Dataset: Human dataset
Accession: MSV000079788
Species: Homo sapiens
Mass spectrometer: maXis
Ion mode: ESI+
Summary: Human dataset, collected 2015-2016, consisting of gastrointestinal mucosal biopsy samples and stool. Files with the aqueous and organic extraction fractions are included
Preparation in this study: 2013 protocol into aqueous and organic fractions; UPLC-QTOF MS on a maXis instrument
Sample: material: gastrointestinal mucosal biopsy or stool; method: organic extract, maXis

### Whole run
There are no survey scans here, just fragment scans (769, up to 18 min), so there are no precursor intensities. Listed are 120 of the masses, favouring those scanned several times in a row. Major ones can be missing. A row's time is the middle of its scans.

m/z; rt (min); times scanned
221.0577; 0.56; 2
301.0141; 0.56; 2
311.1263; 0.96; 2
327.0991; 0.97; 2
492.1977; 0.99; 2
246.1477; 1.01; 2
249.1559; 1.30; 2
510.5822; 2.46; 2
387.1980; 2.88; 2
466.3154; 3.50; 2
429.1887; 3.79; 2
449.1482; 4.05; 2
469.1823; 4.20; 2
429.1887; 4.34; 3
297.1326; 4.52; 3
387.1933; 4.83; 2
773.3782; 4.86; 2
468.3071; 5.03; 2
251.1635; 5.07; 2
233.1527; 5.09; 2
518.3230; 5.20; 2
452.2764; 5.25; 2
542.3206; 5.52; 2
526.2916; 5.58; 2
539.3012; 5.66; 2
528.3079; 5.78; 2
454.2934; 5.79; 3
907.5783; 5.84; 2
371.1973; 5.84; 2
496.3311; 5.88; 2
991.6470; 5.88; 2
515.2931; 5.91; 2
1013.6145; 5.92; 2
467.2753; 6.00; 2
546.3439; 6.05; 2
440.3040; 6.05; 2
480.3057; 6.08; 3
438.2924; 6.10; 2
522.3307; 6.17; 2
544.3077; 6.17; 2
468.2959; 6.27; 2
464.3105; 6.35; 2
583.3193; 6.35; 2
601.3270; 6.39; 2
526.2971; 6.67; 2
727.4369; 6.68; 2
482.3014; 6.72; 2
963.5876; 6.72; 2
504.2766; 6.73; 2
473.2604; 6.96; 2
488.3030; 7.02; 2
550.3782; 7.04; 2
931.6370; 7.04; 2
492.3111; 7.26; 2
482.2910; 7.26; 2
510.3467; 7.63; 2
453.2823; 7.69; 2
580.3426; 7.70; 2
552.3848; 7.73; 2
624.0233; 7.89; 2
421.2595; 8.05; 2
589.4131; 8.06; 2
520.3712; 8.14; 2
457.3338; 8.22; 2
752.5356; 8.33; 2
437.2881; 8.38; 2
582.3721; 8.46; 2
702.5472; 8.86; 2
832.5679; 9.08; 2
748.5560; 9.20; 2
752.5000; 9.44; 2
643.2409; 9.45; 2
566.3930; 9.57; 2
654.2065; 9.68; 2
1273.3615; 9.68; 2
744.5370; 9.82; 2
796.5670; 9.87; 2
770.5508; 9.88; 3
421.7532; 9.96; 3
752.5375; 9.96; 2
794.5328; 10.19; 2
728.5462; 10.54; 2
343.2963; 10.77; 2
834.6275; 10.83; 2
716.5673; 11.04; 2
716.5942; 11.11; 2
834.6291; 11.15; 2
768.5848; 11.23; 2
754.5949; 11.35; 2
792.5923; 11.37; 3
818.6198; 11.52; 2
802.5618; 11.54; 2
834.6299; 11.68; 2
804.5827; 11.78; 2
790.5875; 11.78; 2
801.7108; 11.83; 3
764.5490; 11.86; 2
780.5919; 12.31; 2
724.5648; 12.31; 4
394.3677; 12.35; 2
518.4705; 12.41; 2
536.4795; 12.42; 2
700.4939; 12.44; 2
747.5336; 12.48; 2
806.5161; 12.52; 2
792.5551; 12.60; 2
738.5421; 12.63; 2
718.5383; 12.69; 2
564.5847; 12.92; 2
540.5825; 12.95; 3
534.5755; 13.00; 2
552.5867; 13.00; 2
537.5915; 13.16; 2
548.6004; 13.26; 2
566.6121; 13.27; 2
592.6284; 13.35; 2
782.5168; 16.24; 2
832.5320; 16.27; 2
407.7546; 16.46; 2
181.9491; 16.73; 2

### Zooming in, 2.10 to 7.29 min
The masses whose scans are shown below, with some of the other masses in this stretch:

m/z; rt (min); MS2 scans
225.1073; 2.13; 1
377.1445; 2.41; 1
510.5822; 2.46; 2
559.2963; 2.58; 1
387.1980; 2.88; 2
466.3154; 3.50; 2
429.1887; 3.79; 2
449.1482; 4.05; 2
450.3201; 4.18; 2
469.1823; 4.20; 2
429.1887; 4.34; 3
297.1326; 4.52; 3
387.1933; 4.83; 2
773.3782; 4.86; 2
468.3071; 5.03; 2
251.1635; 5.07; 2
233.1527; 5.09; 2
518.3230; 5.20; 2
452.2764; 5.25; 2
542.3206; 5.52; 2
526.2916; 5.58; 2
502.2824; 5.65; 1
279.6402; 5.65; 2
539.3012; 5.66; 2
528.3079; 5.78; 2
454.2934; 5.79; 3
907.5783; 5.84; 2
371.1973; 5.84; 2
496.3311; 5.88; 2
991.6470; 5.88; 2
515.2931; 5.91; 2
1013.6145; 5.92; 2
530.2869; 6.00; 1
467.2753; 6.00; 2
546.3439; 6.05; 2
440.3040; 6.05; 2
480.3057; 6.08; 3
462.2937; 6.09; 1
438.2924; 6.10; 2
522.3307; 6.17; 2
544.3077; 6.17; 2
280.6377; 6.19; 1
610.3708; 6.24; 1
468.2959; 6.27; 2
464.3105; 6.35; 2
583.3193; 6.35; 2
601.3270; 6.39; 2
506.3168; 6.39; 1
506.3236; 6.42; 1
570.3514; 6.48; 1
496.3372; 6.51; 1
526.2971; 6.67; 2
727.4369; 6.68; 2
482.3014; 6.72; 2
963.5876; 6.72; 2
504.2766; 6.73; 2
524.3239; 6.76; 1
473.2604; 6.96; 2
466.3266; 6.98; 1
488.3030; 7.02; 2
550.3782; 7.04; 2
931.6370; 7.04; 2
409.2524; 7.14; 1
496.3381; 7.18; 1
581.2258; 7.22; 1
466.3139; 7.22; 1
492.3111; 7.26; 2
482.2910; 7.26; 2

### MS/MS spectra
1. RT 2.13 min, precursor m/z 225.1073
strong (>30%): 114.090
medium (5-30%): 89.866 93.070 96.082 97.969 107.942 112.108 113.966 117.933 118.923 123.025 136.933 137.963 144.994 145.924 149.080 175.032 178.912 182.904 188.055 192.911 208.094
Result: Fragments with one fitting formula: 96.082 C6H10N+, 93.070 C7H9+.

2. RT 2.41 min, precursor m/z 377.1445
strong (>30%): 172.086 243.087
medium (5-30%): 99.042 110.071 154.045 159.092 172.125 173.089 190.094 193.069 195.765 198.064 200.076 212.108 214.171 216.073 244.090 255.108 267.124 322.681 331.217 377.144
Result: Likely Riboflavin, Cc1cc2nc3c(=O)[nH]c(=O)nc-3n(CC(O)C(O)C(O)CO)c2cc1C (C17H20N4O6, [M+H]+). Likely class: Pteridines and derivatives.
Structure candidates for C17H20N4O6 [M+H]+, most likely first: Riboflavin, Cc1cc2nc3c(=O)[nH]c(=O)nc-3n(CC(O)C(O)C(O)CO)c2cc1C, p=78%; Cc1cc2nc(-c3nnco3)c(=O)n(CC(O)C(O)C(O)CO)c2cc1C, p=7%; Cc1cc2nc3[nH]c(=O)n(CC(O)C(O)C(O)CO)c(=O)c3nc2cc1C, p=4%; other, p=11%
Assigned peaks: 377.144 C17H21N4O6+ precursor; 267.124 C15H15N4O+; 255.108 C10H15N4O4+; 212.108 C14H14NO+; 172.086 C10H10N3+; 159.092 C10H11N2+; 110.071 C5H8N3+

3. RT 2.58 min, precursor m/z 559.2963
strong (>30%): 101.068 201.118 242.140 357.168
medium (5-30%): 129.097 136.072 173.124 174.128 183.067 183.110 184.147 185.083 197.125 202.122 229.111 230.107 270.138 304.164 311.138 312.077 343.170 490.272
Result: Fragments with one fitting formula: 174.128 C12H16N+.

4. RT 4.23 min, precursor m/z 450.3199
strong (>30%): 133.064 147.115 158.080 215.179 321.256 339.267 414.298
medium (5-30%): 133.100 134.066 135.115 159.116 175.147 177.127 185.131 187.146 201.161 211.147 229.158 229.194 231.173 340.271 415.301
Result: [M+H]+ of C26H43NO5: Glycoursodeoxycholic acid, CC(CCC(=O)NCC(=O)O)C1CCC2C3C(O)CC4CC(O)CCC4(C)C3CCC12C, or an isomer much like it. Likely class: Steroids and steroid derivatives.
Structure candidates for C26H43NO5 [M+H]+, most likely first: Glycoursodeoxycholic acid, CC(CCC(=O)NCC(=O)O)C1CCC2C3C(O)CC4CC(O)CCC4(C)C3CCC12C, p=40%; glycodeoxycholic acid, CC(CCC(=O)NCC(=O)O)C1CCC2C3CCC4CC(O)CCC4(C)C3CC(O)C12C, p=3%; other, p=57%
Assigned peaks: 414.298 C26H40NO3+ (loss of 2 H2O); 339.267 C24H35O+; 321.256 C24H33+; 231.173 C16H23O+; 229.194 C17H25+; 229.158 C16H21O+; 215.179 C16H23+; 211.147 C16H19+; 187.146 C14H19+; 185.131 C14H17+; 177.127 C12H17O+; 175.147 C13H19+; 159.116 C12H15+; 158.080 C7H12NO3+; 147.115 C11H15+; 133.100 C10H13+; 133.064 C9H9O+

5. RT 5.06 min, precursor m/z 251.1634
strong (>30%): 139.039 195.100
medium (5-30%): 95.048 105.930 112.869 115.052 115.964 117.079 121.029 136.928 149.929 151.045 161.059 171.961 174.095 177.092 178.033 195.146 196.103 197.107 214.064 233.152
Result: Likely formula C15H22O3 ([M+H]+, ion C15H23O3+).
Structure candidates for C15H22O3 [M+H]+, most likely first: Octylparaben, CCCCCCCCOC(=O)c1ccc(O)cc1, p=11%; butyl 4-(2-methylpropoxy)benzoate, CCCCOC(=O)c1ccc(OCC(C)C)cc1, p=4%; other, p=85%
Assigned peaks: 233.152 C15H21O2+ (loss of H2O); 195.100 C11H15O3+ (loss of C4H8); 177.092 C11H13O2+ (loss of C4H10O); 139.039 C7H7O3+; 121.029 C7H5O2+; 95.048 C6H7O+

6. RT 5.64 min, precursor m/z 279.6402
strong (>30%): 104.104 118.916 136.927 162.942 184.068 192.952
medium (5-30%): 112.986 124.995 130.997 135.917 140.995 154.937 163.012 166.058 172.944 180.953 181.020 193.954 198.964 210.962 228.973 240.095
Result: Unknown.

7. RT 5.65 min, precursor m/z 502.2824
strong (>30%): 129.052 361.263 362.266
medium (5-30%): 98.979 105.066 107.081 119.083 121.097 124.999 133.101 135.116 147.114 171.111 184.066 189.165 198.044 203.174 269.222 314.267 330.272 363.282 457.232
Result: Mass differences fit C2H8NO4P to 361.263. Fragments with one fitting formula: 133.101 C10H13+, 107.081 C3H11N2O2+.

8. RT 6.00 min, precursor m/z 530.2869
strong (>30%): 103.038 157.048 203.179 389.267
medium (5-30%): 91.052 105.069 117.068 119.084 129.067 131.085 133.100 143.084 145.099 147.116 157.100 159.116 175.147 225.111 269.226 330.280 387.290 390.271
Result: Ion formula C26H45NO8P+; adduct and structure open.
Assigned peaks: 389.267 C24H37O4+; 387.290 C25H39O3+; 330.280 C22H36NO+; 269.226 C20H29+; 225.111 C12H17O4+; 203.179 C15H23+; 175.147 C13H19+; 159.116 C12H15+; 157.100 C12H13+; 157.048 C7H9O4+; 147.116 C11H15+; 133.100 C10H13+; 131.085 C10H11+; 119.084 C9H11+; 117.068 C9H9+; 105.069 C8H9+; 103.038 C4H7O3+

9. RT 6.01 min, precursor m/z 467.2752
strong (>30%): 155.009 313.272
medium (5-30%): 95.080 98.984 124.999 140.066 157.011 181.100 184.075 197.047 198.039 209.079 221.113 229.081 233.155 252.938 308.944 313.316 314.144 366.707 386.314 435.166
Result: Best ion formula, uncertain: C22H44O8P+. A better scan would help confirm this.
Assigned peaks: 313.272 C19H37O3+; 229.081 C7H18O6P+; 209.079 C11H13O4+; 181.100 C14H13+; 155.009 C3H8O5P+; 124.999 C2H6O4P+; 98.984 H4O4P+

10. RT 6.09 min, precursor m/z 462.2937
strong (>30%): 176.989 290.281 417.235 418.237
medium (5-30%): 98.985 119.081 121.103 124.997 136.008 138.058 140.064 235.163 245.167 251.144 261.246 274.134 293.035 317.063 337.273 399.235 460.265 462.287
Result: Best ion formula, uncertain: C23H45NO6P+. A better scan would help confirm this.

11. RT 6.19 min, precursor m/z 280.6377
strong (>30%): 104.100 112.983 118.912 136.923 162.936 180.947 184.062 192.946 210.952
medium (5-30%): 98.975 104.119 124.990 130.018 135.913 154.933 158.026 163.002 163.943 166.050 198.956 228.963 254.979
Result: Likely inorganic or metal-containing ion.

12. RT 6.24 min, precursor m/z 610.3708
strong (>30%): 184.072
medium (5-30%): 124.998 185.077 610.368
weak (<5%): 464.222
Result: Tentatively the lipid PC 21:1;O2 (C29H56NO10P, [M+H]+).
Assigned peaks: 610.368 C29H57NO10P+ precursor; 184.072 C5H15NO4P+

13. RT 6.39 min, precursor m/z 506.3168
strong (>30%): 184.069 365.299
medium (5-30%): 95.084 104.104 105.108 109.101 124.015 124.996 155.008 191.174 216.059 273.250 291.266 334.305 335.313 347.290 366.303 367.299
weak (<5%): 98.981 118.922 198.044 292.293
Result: Mass differences fit C2H8NO4P to 365.299. Fragments with one fitting formula: 109.101 C8H13+.

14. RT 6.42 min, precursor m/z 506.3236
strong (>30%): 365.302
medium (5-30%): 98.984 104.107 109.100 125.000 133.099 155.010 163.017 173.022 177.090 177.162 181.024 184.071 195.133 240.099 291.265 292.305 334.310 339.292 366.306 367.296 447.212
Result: Ion formula C25H49NO7P+; adduct and structure open. Likely class: Glycerophospholipids.
Assigned peaks: 367.296 C19H44O4P+; 365.302 C23H41O3+; 334.310 C22H40NO+; 291.265 C20H35O+; 240.099 C8H19NO5P+; 184.071 C5H15NO4P+; 181.024 C5H10O5P+; 177.162 C13H21+; 177.090 C11H13O2+; 155.010 C3H8O5P+; 133.099 C10H13+; 125.000 C2H6O4P+; 109.100 C8H13+; 104.107 C5H14NO+; 98.984 H4O4P+

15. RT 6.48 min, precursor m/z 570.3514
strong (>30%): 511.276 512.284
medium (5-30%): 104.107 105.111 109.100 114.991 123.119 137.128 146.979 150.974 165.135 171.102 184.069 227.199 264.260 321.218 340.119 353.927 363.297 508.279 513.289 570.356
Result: Likely the lipid LPC 20:2 (C28H54NO7P, [M+Na]+). A better scan would help confirm this.
Assigned peaks: 570.356 C28H54NNaO7P+ precursor; 511.276 C25H45NaO7P+ (loss of C3H9N); 321.218 C16H34O4P+; 227.199 C14H27O2+; 171.102 C9H15O3+; 109.100 C8H13+; 104.107 C5H14NO+

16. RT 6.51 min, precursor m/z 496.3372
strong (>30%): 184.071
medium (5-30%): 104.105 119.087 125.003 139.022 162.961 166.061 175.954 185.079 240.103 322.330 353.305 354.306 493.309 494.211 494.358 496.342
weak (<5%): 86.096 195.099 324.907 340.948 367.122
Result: Ion formula C24H51NO7P+; adduct and structure open.
Assigned peaks: 496.342 C24H51NO7P+ precursor; 353.305 C22H41O3+; 184.071 C5H15NO4P+; 86.096 C5H12N+

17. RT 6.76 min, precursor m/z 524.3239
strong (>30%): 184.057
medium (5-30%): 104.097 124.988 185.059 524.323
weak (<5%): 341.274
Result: Candidate ion formulas, none certain: C25H50NO8S+ 0.16.

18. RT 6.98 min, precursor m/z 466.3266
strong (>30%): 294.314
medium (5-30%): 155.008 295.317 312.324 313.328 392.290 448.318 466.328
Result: Ion formula C23H49NO6P+; adduct and structure open. Likely class: Glycerophospholipids.
Assigned peaks: 466.328 C23H49NO6P+ precursor; 448.318 C23H47NO5P+ (loss of H2O); 392.290 C20H43NO4P+ (loss of C3H6O2); 312.324 C20H42NO+; 294.314 C20H40N+

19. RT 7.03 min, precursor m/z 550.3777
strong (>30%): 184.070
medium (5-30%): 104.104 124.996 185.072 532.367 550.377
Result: Best ion formula, uncertain: C26H58NNaO7P+. Another ion of the same compound would help confirm this.

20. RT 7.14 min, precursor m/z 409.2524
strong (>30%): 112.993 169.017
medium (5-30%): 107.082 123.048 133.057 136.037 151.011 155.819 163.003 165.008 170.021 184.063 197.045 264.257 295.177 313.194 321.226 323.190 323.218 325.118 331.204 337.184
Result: Mass differences fit C6H6 to 331.204.

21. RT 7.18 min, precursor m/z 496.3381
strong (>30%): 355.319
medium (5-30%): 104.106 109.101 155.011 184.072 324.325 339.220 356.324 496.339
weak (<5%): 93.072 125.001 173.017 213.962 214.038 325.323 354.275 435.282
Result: Ion formula C24H51NO7P+; adduct and structure open. Likely class: Glycerophospholipids.
Assigned peaks: 496.339 C24H51NO7P+ precursor; 435.282 C22H44O6P+ (loss of C2H7NO); 355.319 C22H43O3+; 354.275 C17H41NO4P+; 324.325 C21H42NO+; 184.072 C5H15NO4P+; 109.101 C8H13+; 104.106 C5H14NO+

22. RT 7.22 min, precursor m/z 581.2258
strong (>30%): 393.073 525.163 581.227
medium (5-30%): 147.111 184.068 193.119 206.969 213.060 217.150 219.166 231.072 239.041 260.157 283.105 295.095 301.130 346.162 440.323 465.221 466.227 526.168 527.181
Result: Best formula C32H31F3N2O5 as [M+H]+; not identified further.
Assigned peaks: 581.227 C32H32F3N2O5+ precursor; 527.181 C28H26F3N2O5+ (loss of C4H6); 525.163 C28H24F3N2O5+ (loss of C4H8); 393.073 C23H12F3O3+; 219.166 C11H21F2N2+; 217.150 C11H19F2N2+; 147.111 C6H15N2O2+

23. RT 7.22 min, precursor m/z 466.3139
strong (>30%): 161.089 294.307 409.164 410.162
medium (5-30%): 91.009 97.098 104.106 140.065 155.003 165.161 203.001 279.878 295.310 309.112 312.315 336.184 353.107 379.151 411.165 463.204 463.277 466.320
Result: Fragments with one fitting formula: 104.106 C5H14NO+.

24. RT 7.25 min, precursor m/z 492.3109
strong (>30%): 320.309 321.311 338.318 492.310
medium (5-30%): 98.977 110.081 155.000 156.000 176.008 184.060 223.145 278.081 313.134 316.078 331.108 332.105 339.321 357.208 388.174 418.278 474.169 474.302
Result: Mass differences fit H2O to 474.302.

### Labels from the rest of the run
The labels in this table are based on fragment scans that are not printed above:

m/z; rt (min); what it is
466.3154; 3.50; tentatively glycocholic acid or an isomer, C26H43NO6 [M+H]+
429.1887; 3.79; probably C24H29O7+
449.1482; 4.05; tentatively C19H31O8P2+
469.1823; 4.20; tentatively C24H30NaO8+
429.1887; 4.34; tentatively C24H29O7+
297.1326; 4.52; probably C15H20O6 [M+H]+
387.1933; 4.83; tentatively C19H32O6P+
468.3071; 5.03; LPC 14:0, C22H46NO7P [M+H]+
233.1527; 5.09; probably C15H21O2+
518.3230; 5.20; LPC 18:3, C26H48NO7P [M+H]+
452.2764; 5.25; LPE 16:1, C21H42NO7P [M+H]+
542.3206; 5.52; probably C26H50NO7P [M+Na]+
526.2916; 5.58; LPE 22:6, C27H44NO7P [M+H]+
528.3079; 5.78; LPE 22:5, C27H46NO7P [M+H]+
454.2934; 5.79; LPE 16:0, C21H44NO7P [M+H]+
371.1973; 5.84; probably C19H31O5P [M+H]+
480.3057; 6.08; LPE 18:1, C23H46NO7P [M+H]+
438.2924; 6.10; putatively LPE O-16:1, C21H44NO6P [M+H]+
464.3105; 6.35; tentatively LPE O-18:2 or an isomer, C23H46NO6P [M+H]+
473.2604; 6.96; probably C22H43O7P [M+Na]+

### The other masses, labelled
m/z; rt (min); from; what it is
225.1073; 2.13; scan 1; unassigned
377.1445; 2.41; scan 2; likely Riboflavin, C17H20N4O6 [M+H]+
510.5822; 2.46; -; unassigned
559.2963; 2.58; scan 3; unassigned
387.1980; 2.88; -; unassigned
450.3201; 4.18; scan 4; Glycoursodeoxycholic acid or an isomer, C26H43NO5 [M+H]+
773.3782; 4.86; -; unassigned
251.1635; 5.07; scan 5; probably C15H22O3 [M+H]+
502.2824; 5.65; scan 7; unassigned
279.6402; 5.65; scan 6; unassigned
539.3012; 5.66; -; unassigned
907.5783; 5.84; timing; probably [2M+H]+ of the molecule that gives 454.2934 (LPE 16:0)
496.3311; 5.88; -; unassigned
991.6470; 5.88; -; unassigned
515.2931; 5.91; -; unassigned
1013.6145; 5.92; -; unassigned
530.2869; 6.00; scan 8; C26H45NO8P+
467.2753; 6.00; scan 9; tentatively C22H44O8P+
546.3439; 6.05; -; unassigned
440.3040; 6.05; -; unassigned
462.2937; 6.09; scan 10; tentatively C23H45NO6P+
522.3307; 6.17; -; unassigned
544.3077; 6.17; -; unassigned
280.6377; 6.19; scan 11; probably an inorganic or metal-containing ion
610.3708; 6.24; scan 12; tentatively PC 21:1;O2, C29H56NO10P [M+H]+
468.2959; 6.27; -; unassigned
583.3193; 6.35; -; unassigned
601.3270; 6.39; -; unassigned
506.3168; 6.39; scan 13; unassigned
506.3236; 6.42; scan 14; C25H49NO7P+
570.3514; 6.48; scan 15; likely LPC 20:2, C28H54NO7P [M+Na]+
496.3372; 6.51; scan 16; C24H51NO7P+
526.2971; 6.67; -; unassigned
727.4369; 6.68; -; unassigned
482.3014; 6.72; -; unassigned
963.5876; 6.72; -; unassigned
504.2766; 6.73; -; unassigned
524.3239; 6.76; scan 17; unassigned
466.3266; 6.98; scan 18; C23H49NO6P+
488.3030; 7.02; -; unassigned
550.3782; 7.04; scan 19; tentatively C26H58NNaO7P+
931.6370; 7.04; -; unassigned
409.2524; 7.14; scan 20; unassigned
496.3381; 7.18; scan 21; C24H51NO7P+
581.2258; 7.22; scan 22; probably C32H31F3N2O5 [M+H]+
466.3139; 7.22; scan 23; unassigned
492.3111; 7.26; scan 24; unassigned
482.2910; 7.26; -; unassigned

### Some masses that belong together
- At 5.79 min, 2 masses probably come from one molecule, LPE 16:0 (C21H44NO7P): 454.2934 [M+H]+ and 907.5783 [2M+H]+.